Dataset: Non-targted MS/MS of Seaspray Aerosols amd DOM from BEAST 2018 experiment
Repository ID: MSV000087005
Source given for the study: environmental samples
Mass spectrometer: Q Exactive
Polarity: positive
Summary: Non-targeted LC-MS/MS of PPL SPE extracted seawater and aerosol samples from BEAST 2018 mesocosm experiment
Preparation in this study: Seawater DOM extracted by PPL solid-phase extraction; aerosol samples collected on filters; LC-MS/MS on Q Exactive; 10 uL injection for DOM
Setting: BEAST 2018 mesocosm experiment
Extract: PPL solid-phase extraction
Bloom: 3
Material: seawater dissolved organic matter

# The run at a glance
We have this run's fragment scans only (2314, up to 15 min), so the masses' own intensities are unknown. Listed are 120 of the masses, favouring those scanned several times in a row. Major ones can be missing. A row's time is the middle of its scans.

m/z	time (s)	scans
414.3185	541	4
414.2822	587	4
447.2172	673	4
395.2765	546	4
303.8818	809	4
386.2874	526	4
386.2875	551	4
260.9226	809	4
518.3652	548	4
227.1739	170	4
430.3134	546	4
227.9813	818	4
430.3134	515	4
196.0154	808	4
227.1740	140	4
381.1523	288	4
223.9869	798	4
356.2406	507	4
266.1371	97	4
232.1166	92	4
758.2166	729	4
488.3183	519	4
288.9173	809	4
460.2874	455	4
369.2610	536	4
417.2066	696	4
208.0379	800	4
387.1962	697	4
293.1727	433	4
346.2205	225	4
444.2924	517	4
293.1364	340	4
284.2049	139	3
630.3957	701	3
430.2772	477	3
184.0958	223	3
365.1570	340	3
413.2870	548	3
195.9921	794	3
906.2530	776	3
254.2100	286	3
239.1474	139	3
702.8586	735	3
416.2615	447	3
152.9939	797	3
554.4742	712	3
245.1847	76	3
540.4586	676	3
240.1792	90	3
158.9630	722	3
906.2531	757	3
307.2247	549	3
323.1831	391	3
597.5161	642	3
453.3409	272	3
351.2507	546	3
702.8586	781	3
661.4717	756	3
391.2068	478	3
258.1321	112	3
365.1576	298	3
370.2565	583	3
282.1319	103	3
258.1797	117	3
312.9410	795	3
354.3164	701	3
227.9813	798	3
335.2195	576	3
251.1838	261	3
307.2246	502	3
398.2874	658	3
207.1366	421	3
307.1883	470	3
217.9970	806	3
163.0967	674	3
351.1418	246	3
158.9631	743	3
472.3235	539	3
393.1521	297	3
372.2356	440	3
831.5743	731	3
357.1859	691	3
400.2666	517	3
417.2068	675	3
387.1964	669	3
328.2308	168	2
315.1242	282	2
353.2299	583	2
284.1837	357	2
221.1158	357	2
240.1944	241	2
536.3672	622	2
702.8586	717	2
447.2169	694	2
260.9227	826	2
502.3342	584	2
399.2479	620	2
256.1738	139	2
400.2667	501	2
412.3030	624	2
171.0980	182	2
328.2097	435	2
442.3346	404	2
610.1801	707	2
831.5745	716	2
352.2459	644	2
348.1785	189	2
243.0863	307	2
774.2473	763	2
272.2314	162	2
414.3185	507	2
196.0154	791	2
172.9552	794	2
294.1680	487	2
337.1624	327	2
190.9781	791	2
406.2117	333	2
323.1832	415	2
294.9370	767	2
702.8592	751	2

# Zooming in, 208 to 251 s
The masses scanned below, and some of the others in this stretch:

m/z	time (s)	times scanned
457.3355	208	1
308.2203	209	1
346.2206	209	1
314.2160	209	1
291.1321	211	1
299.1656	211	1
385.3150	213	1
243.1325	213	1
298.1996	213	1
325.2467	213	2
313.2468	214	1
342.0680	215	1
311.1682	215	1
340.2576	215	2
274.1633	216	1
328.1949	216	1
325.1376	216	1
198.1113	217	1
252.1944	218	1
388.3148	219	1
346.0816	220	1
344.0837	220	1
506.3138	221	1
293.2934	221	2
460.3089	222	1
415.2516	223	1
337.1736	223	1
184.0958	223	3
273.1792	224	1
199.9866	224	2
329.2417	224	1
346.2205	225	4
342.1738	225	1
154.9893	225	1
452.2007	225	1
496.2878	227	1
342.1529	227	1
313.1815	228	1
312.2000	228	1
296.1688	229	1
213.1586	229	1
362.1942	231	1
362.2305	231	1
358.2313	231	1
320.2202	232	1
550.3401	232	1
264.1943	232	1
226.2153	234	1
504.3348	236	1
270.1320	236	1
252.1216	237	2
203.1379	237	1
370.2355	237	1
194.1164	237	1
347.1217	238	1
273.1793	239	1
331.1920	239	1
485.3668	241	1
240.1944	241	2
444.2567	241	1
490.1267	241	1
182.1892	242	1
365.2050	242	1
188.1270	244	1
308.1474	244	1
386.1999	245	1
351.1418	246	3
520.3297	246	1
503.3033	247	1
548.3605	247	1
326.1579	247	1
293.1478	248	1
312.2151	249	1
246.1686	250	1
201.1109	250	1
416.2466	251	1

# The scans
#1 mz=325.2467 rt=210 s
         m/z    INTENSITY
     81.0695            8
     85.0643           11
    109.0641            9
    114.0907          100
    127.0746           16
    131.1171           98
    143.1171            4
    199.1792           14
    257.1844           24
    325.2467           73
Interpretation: Ion C18H33N2O3+, likely [M+H]+ of C18H32N2O3; structure open. Confidence 0.85.
Peaks:
- m/z 81.0695 C6H9+
- m/z 85.0643 C5H9O+
- m/z 109.0641 C7H9O+
- m/z 114.0907 C6H12NO+
- m/z 127.0746 C7H11O2+
- m/z 131.1171 C6H15N2O+
- m/z 143.1171 C7H15N2O+
- m/z 199.1792 C11H23N2O+
- m/z 257.1844 C13H25N2O3+ loss of C5H8
- m/z 325.2467 C18H33N2O3+ precursor

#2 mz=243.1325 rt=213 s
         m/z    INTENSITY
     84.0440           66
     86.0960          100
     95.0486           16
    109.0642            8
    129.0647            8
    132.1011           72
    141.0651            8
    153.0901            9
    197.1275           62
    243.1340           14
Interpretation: Ion C11H19N2O4+, likely [M+H]+ of C11H18N2O4; structure open. Confidence 0.90.
Peaks:
- m/z 84.0440 C4H6NO+
- m/z 86.0960 C5H12N+
- m/z 95.0486 C6H7O+
- m/z 109.0642 C7H9O+
- m/z 129.0647 C5H9N2O2+
- m/z 132.1011 C6H14NO2+
- m/z 141.0651 C6H9N2O2+
- m/z 153.0901 C9H13O2+ loss of C2H6N2O2
- m/z 197.1275 C10H17N2O2+ loss of CH2O2
- m/z 243.1340 C11H19N2O4+ precursor
Possible structures for C11H18N2O4 [M+H]+ (probability):
- Pyroglutamylleucine, CC(C)CC(NC(=O)C1CCC(=O)N1)C(=O)O: 0.13
- CC(C)CC1NC(=O)C(CCC(=O)O)NC1=O: 0.03
- not listed: 0.84

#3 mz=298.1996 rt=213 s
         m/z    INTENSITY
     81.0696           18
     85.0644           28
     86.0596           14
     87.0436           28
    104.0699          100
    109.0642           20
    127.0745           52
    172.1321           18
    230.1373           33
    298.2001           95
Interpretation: The ion is C16H28NO4+. Confidence 0.99.
Peaks:
- m/z 81.0696 C6H9+
- m/z 85.0644 C5H9O+
- m/z 86.0596 C4H8NO+
- m/z 87.0436 C4H7O2+
- m/z 104.0699 C4H10NO2+
- m/z 109.0642 C7H9O+
- m/z 127.0745 C7H11O2+
- m/z 172.1321 C9H18NO2+
- m/z 230.1373 C11H20NO4+ loss of C5H8
- m/z 298.2001 C16H28NO4+ precursor

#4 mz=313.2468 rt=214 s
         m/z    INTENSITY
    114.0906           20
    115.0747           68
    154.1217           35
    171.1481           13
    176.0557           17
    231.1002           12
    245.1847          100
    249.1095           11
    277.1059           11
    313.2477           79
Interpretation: The ion is C17H33N2O3+. A better scan would help confirm this. Confidence 0.97.
Peaks:
- m/z 114.0906 C6H12NO+
- m/z 115.0747 C6H11O2+
- m/z 154.1217 C9H16NO+
- m/z 171.1481 C9H19N2O+
- m/z 245.1847 C12H25N2O3+ loss of C5H8
- m/z 313.2477 C17H33N2O3+ precursor

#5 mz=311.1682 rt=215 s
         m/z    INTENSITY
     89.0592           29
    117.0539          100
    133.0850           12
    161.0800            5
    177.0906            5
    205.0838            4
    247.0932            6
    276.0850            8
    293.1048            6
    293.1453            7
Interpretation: [M+H]+ of C13H26O8; a weak lead is COC(=O)COCCOCCOCCOCCOCCO or something close to it. Confidence 0.51.
Peaks:
- m/z 89.0592 C4H9O2+
- m/z 117.0539 C5H9O3+
- m/z 133.0850 C6H13O3+
- m/z 161.0800 C7H13O4+
- m/z 177.0906 C11H13O2+
Possible structures for C13H26O8 [M+H]+ (probability):
- COC(=O)COCCOCCOCCOCCOCCO: 0.21
- not listed: 0.79

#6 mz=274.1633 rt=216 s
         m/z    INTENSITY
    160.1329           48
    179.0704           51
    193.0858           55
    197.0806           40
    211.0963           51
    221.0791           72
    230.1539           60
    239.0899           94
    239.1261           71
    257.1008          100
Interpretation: Ion formula probably C13H24NO5+. The call may need more than this one scan.

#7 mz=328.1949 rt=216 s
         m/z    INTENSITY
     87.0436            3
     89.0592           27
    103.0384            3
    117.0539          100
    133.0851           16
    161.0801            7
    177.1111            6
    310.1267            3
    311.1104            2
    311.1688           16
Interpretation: Comes out with scan 5, and together they fit one molecule, C13H26O8, as [M+H]+ there and [M+NH4]+ here. [M+NH4]+ of C13H26O8, probably COC(=O)COCCOCCOCCOCCOCCO. Confidence 0.73.
Peaks:
- m/z 89.0592 C4H9O2+
- m/z 117.0539 C5H9O3+
- m/z 133.0851 C6H13O3+
- m/z 161.0801 C7H13O4+
- m/z 177.1111 C8H17O4+
- m/z 311.1688 C13H27O8+ loss of NH3
Possible structures for C13H26O8 [M+NH4]+ (probability):
- COC(=O)COCCOCCOCCOCCOCCO: 0.73
- not listed: 0.27

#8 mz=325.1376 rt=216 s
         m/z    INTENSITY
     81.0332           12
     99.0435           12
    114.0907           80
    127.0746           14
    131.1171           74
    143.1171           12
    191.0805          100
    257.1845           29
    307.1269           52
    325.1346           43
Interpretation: Ion C15H21N2O6+, likely [M+H]+ of C15H20N2O6; structure open. Confidence 0.88.
Peaks:
- m/z 81.0332 C5H5O+
- m/z 99.0435 C5H7O2+
- m/z 114.0907 C6H12NO+
- m/z 127.0746 C7H11O2+
- m/z 131.1171 C6H15N2O+
- m/z 143.1171 C7H15N2O+
- m/z 191.0805 C10H11N2O2+
- m/z 307.1269 C15H19N2O5+ loss of H2O
- m/z 325.1346 C15H21N2O6+ precursor
Possible structures for C15H20N2O6 [M+H]+ (probability):
- Quinoxalinedione + 2Methyl +, Cc1cc2[nH]c(=O)c(=O)n(CC(O)C(O)C(O)CO)c2cc1C: 0.11
- not listed: 0.89

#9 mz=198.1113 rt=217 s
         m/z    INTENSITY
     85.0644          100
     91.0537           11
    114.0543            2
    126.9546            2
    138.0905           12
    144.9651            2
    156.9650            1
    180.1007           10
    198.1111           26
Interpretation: The ion is C10H16NO3+. Confidence 1.00.
Peaks:
- m/z 85.0644 C5H9O+
- m/z 91.0537 C7H7+
- m/z 138.0905 C8H12NO+ loss of C2H4O2
- m/z 180.1007 C10H14NO2+ loss of H2O
- m/z 198.1111 C10H16NO3+ precursor

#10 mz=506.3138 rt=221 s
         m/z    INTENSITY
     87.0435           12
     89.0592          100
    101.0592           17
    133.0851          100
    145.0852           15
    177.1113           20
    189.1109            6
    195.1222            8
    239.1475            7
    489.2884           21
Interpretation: Ion C21H48NO12+, likely [M+NH4]+ of C21H44O12; structure open. Confidence 0.99.
Peaks:
- m/z 87.0435 C4H7O2+
- m/z 89.0592 C4H9O2+
- m/z 101.0592 C5H9O2+
- m/z 133.0851 C6H13O3+
- m/z 145.0852 C7H13O3+
- m/z 177.1113 C8H17O4+
- m/z 189.1109 C9H17O4+
- m/z 195.1222 C8H19O5+
- m/z 239.1475 C10H23O6+
- m/z 489.2884 C21H45O12+ loss of NH3
Possible structures for C21H44O12 [M+NH4]+ (probability):
- OCCOCCOCCOCCOCCOCC(O)COCCOCCOCCOCCO (in silico): 0.06
- OCCOCCOCCOCCOCCOCCOCC(O)COCCOCCOCCO (in silico): 0.06
- not listed: 0.88

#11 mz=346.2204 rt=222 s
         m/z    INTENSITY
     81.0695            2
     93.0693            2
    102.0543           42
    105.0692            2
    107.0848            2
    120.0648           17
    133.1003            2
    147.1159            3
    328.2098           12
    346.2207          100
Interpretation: Ion C17H32NO6+, likely [M+H]+ of C17H31NO6; structure open. Confidence 0.75.
Peaks:
- m/z 81.0695 C6H9+
- m/z 93.0693 C7H9+
- m/z 102.0543 C4H8NO2+
- m/z 105.0692 C8H9+
- m/z 107.0848 C8H11+
- m/z 120.0648 C4H10NO3+
- m/z 133.1003 C10H13+
- m/z 147.1159 C11H15+
- m/z 328.2098 C17H30NO5+ loss of H2O
- m/z 346.2207 C17H32NO6+ precursor

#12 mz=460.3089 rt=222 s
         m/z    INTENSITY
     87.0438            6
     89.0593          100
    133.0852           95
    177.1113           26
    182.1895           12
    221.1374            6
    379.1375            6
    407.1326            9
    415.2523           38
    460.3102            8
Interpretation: [M+NH4]+ of C20H42O10; best candidate, uncertain: PEG-10EO, CCOCCOCCOCCOCCOCCOCCOCCOCCOCCO. Confidence 0.51.
Peaks:
- m/z 87.0438 C4H7O2+
- m/z 89.0593 C4H9O2+
- m/z 133.0852 C6H13O3+
- m/z 177.1113 C8H17O4+
- m/z 182.1895 C12H24N+
- m/z 221.1374 C10H21O5+
- m/z 415.2523 C18H39O10+ loss of C2H7N
- m/z 460.3102 C20H46NO10+ precursor
Possible structures for C20H42O10 [M+NH4]+ (probability):
- PEG-10EO, CCOCCOCCOCCOCCOCCOCCOCCOCCOCCO: 0.51
- not listed: 0.49

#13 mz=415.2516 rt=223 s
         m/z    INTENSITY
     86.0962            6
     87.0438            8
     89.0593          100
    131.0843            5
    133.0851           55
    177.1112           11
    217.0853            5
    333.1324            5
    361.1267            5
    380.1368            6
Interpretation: [M+H]+ of C18H38O10, probably Nonaethylene glycol, OCCOCCOCCOCCOCCOCCOCCOCCOCCO. Confidence 0.84.
Peaks:
- m/z 87.0438 C4H7O2+
- m/z 89.0593 C4H9O2+
- m/z 131.0843 C10H11+
- m/z 133.0851 C6H13O3+
- m/z 177.1112 C8H17O4+
- m/z 217.0853 C13H13O3+
Possible structures for C18H38O10 [M+H]+ (probability):
- Nonaethylene glycol, OCCOCCOCCOCCOCCOCCOCCOCCOCCO: 0.84
- not listed: 0.16

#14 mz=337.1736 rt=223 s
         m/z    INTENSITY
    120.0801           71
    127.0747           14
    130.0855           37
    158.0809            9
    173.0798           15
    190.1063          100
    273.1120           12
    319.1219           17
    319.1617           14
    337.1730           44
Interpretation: Ion C17H25N2O5+, likely [M+H]+ of C17H24N2O5; structure open. Confidence 0.97.
Peaks:
- m/z 120.0801 C8H10N+
- m/z 127.0747 C7H11O2+
- m/z 130.0855 C6H12NO2+
- m/z 158.0809 C7H12NO3+
- m/z 173.0798 C8H13O4+
- m/z 190.1063 C8H16NO4+
- m/z 337.1730 C17H25N2O5+ precursor
Possible structures for C17H24N2O5 [M+H]+ (probability):
- COC(=O)CCCC(NC(=O)C(N)Cc1ccccc1)C(=O)OC: 0.10
- not listed: 0.90

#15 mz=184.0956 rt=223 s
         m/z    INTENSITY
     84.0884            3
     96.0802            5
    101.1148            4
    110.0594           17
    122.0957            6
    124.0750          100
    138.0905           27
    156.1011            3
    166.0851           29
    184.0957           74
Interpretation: Ion C9H14NO3+, likely [M+H]+ of C9H13NO3; structure open. Confidence 0.91.
Peaks:
- m/z 96.0802 C6H10N+ loss of C3H4O3
- m/z 110.0594 C6H8NO+ loss of C3H6O2
- m/z 122.0957 C8H12N+ loss of CH2O3
- m/z 124.0750 C7H10NO+ loss of C2H4O2
- m/z 138.0905 C8H12NO+ loss of CH2O2
- m/z 166.0851 C9H12NO2+ loss of H2O
- m/z 184.0957 C9H14NO3+ precursor
Possible structures for C9H13NO3 [M+H]+ (probability):
- CC1(C)OC(=O)C2C(=O)NCCC21: 0.07
- O=C(O)CC12CCCN1C(=O)CC2 (in silico): 0.04
- not listed: 0.89

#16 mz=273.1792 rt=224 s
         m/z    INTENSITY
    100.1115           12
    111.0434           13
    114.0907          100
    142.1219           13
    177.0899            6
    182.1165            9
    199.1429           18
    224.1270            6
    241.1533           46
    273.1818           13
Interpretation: Ion C13H25N2O4+, likely [M+H]+ of C13H24N2O4; structure open. Confidence 0.98.
Peaks:
- m/z 100.1115 C6H14N+
- m/z 111.0434 C6H7O2+
- m/z 114.0907 C6H12NO+
- m/z 142.1219 C8H16NO+
- m/z 177.0899 C11H13O2+
- m/z 182.1165 C10H16NO2+ loss of C3H9NO2
- m/z 199.1429 C10H19N2O2+ loss of C3H6O2
- m/z 224.1270 C12H18NO3+
- m/z 241.1533 C12H21N2O3+ loss of CH4O
- m/z 273.1818 C13H25N2O4+ precursor

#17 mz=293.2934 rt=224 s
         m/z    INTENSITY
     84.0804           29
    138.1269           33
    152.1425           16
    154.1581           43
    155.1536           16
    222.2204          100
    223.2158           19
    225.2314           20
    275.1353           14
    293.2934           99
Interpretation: Ion formula probably C19H37N2+. Confidence 0.83.
Peaks:
- m/z 84.0804 C5H10N+
- m/z 138.1269 C9H16N+
- m/z 152.1425 C10H18N+
- m/z 154.1581 C10H20N+
- m/z 155.1536 C9H19N2+
- m/z 222.2204 C15H28N+ loss of C4H9N
- m/z 223.2158 C14H27N2+ loss of C5H10
- m/z 225.2314 C14H29N2+ loss of C5H8
- m/z 293.2934 C19H37N2+ precursor

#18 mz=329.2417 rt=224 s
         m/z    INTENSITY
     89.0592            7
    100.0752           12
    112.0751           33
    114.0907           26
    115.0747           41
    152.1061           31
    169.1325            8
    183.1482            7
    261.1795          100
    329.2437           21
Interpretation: Ion formula probably C17H33N2O4+. Confidence 0.53.
Peaks:
- m/z 100.0752 C5H10NO+
- m/z 112.0751 C6H10NO+
- m/z 114.0907 C6H12NO+
- m/z 115.0747 C6H11O2+
- m/z 152.1061 C9H14NO+
- m/z 169.1325 C9H17N2O+
- m/z 183.1482 C10H19N2O+
- m/z 261.1795 C12H25N2O4+ loss of C5H8
- m/z 329.2437 C17H33N2O4+ precursor

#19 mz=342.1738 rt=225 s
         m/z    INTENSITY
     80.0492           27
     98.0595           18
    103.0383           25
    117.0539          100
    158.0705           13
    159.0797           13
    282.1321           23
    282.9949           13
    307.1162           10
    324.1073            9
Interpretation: Ion formula probably C13H28NO9+. Confidence 0.70.
Peaks:
- m/z 103.0383 C4H7O3+
- m/z 117.0539 C5H9O3+
- m/z 159.0797 C11H11O+

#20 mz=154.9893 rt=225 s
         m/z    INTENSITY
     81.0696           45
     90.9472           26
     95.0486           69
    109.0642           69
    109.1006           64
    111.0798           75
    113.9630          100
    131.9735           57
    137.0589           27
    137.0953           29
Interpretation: Probably not a sample metabolite as such: iron adduct ion, FeC4H7N2O+. Confidence 0.89.

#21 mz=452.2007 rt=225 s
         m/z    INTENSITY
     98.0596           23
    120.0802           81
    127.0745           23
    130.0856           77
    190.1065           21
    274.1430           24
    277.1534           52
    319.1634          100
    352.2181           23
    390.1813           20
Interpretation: Low-mass fragments fit 130.0856 C6H12NO2+, 127.0745 C7H11O2+, 120.0802 C8H10N+, 98.0596 C5H8NO+. Often a marker: 120.0802 (phenylalanine immonium); isomers are possible.

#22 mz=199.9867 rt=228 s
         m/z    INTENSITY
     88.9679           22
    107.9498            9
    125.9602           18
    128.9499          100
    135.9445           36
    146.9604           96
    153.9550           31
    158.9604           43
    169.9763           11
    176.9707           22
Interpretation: Likely inorganic or metal-containing ion. Confidence 0.80.

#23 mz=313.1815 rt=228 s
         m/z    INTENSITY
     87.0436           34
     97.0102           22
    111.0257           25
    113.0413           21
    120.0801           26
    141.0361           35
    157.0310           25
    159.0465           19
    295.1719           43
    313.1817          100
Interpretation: Neutral losses: H2O to 295.1719. Low-mass fragments fit 87.0436 C4H7O2+.

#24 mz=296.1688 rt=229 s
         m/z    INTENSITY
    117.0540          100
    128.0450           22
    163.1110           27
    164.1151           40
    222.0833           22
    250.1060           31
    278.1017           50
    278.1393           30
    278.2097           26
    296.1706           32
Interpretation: Low-mass fragments fit 163.1110 C11H15O+, 117.0540 C5H9O3+.

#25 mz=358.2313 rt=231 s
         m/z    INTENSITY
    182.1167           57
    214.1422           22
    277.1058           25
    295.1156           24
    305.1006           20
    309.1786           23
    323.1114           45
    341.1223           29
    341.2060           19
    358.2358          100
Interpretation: Neutral losses: NH3 to 341.2060.

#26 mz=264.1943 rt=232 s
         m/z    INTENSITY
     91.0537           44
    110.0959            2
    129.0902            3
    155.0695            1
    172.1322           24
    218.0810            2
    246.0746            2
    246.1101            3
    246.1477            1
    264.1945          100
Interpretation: Ion C16H26NO2+, likely [M]+ of C16H26NO2; structure open. Confidence 0.90.
Peaks:
- m/z 91.0537 C7H7+
- m/z 110.0959 C7H12N+
- m/z 129.0902 C7H13O2+
- m/z 172.1322 C9H18NO2+ loss of C7H8
- m/z 264.1945 C16H26NO2+ precursor
Possible structures (probability):
- COC(=O)CCCCC[N+](C)(C)Cc1ccccc1 as [M]+ (in silico): 0.21
- methyl 6-[benzyl(ethyl)amino]hexanoate, CCN(CCCCCC(=O)OC)Cc1ccccc1 as [M+H]+: 0.09
- not listed: 0.70

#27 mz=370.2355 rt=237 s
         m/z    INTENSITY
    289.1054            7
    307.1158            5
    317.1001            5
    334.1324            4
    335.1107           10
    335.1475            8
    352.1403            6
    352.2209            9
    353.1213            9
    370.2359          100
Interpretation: Unknown.

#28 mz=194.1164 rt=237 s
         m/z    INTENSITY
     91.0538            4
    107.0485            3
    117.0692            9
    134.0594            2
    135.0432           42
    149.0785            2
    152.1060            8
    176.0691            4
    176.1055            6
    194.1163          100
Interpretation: The ion is C11H16NO2+. A better scan would help confirm this. Confidence 0.98.
Peaks:
- m/z 91.0538 C7H7+
- m/z 107.0485 C7H7O+ loss of C4H9NO
- m/z 117.0692 C9H9+ loss of C2H7NO2
- m/z 134.0594 C8H8NO+ loss of C3H8O
- m/z 135.0432 C8H7O2+ loss of C3H9N
- m/z 152.1060 C9H14NO+ loss of C2H2O
- m/z 176.1055 C11H14NO+ loss of H2O
- m/z 194.1163 C11H16NO2+ precursor

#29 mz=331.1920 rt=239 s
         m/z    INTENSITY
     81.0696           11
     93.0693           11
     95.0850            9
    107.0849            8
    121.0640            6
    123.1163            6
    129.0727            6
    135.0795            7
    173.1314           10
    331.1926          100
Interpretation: Formula candidates: C17H31O4S+, score 0.37. Low-mass fragments fit 173.1314 C13H17+, 123.1163 C9H15+, 121.0640 C8H9O+, 107.0849 C8H11+, 95.0850 C7H11+, 93.0693 C7H9+, 81.0696 C6H9+.

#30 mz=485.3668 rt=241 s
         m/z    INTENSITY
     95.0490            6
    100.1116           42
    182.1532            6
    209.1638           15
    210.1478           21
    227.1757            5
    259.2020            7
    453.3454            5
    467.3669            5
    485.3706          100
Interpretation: Formula candidates: C25H49N4O5+, score 0.12. Low-mass fragments fit 100.1116 C6H14N+.

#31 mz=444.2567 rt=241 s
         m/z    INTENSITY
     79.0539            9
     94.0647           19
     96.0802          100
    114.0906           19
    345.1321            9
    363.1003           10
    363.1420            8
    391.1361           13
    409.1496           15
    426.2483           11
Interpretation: Ion formula probably C22H38NO8+. Confidence 0.55.
Peaks:
- m/z 79.0539 C6H7+
- m/z 94.0647 C6H8N+
- m/z 96.0802 C6H10N+
- m/z 114.0906 C6H12NO+

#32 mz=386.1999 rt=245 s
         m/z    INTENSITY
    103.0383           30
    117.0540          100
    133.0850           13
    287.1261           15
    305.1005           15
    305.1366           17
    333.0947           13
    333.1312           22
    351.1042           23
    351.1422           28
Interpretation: [M+NH4]+ of C15H28O10; a weak lead is COC(=O)COCCOCCOCCOCCOCCOCC(=O)O or something close to it. Confidence 0.51.
Peaks:
- m/z 103.0383 C4H7O3+
- m/z 117.0540 C5H9O3+
- m/z 133.0850 C6H13O3+
Possible structures for C15H28O10 [M+NH4]+ (probability):
- COC(=O)COCCOCCOCCOCCOCCOCC(=O)O: 0.25
- not listed: 0.75

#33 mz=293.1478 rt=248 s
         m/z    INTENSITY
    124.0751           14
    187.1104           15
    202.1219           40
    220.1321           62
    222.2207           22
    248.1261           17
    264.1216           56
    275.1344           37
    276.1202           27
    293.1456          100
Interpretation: Formula candidates: C15H21N2O4+, score 0.95. If right, neutral C15H20N2O4, [M+H]+. If C15H21N2O4+: fragment formulas: 264.1216 C14H18NO4+, 248.1261 C14H18NO3+, 220.1321 C13H18NO2+, 202.1219 C13H16NO+, 187.1104 C13H15O+, 124.0751 C7H10NO+. Neutral losses: CH3NO to 248.1261.

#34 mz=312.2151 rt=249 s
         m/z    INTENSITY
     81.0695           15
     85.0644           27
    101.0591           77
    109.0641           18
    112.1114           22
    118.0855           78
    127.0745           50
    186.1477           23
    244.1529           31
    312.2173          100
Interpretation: Formula candidates: C17H30NO4+, score 0.80. If C17H30NO4+: fragment formulas: 244.1529 C12H22NO4+, 186.1477 C10H20NO2+, 127.0745 C7H11O2+, 118.0855 C5H12NO2+, 112.1114 C7H14N+, 109.0641 C7H9O+, 101.0591 C5H9O2+, 85.0644 C5H9O+, 81.0695 C6H9+. Neutral losses: C5H8 to 244.1529.

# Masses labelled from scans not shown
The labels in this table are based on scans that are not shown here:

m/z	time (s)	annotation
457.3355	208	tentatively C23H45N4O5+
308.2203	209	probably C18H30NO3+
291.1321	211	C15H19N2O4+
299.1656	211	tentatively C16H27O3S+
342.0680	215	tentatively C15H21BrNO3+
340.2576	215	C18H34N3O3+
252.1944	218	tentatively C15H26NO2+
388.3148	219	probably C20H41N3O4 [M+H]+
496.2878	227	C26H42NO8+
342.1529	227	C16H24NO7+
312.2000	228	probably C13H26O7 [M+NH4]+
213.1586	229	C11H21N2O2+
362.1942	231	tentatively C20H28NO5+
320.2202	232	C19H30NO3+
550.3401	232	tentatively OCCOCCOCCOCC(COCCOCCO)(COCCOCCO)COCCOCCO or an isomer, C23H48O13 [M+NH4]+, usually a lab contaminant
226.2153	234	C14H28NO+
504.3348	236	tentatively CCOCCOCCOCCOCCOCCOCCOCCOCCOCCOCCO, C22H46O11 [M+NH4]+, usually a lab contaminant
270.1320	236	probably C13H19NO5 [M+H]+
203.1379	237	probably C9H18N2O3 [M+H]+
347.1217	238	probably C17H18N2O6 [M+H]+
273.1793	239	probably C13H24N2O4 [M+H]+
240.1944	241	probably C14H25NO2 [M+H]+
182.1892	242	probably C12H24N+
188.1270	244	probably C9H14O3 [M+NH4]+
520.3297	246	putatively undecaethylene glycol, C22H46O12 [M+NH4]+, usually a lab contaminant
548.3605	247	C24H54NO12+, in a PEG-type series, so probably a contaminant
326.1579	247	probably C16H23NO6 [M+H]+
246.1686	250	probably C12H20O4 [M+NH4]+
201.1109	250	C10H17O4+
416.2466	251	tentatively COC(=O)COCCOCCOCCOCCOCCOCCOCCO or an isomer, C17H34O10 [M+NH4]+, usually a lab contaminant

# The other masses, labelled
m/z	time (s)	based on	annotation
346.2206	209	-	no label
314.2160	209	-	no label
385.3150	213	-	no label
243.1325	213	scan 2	probably C11H18N2O4 [M+H]+
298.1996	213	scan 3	C16H28NO4+
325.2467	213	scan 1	probably C18H32N2O3 [M+H]+
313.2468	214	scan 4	probably C17H33N2O3+
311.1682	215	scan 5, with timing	probably [M+H]+ of the molecule that gives 328.1949 (likely COC(=O)COCCOCCOCCOCCOCCO), usually a lab contaminant
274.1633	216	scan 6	tentatively C13H24NO5+
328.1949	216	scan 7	likely COC(=O)COCCOCCOCCOCCOCCO, C13H26O8 [M+NH4]+, usually a lab contaminant
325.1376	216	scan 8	probably C15H20N2O6 [M+H]+
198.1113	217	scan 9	C10H16NO3+
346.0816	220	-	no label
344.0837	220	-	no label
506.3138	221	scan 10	probably C21H44O12 [M+NH4]+, in a PEG-type series, so probably a contaminant
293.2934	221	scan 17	tentatively C19H37N2+
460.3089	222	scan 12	tentatively PEG-10EO, C20H42O10 [M+NH4]+, usually a lab contaminant
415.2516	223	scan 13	likely Nonaethylene glycol, C18H38O10 [M+H]+, usually a lab contaminant
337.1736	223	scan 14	probably C17H24N2O5 [M+H]+
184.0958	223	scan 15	probably C9H13NO3 [M+H]+
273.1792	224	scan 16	probably C13H24N2O4 [M+H]+
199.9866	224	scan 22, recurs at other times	probably an inorganic or metal-containing ion (perhaps background, or a peak's tail)
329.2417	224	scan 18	tentatively C17H33N2O4+
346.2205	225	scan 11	probably C17H31NO6 [M+H]+
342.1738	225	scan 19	tentatively C13H28NO9+
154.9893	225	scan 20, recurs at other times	probably an iron adduct ion (perhaps background, or a peak's tail)
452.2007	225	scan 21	no label
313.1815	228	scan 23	no label
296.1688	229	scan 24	no label
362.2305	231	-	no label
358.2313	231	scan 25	no label
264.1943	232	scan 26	probably C16H26NO2 [M]+
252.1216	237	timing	probably [M+H-H2O]+ of the molecule that gives 270.1320 (C13H19NO5)
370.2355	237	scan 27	no label
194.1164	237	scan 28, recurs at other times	probably C11H16NO2+ (perhaps background, or a peak's tail)
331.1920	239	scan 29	no label
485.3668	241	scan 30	no label
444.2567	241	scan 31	tentatively C22H38NO8+
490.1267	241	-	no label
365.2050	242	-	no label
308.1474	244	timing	probably [M+H-H2O]+ of the molecule that gives 326.1579 (C16H23NO6)
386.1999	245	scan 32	tentatively COC(=O)COCCOCCOCCOCCOCCOCC(=O)O or an isomer, C15H28O10 [M+NH4]+, usually a lab contaminant
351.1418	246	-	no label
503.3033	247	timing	probably [M+H]+ of the molecule that gives 520.3297 (putatively undecaethylene glycol), usually a lab contaminant
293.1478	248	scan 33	no label
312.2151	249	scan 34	no label

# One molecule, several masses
- At 216 s, 2 masses probably come from one molecule, likely COC(=O)COCCOCCOCCOCCOCCO (C13H26O8), usually a lab contaminant: 328.1949 [M+NH4]+ and 311.1682 [M+H]+.
- At 236 s, 2 masses probably come from one molecule, C13H19NO5: 270.1320 [M+H]+ and 252.1216 [M+H-H2O]+.
- At 246 s, 2 masses probably come from one molecule, putatively undecaethylene glycol (C22H46O12), usually a lab contaminant: 520.3297 [M+NH4]+ and 503.3033 [M+H]+.
- At 247 s, 2 masses probably come from one molecule, C16H23NO6: 326.1579 [M+H]+ and 308.1474 [M+H-H2O]+.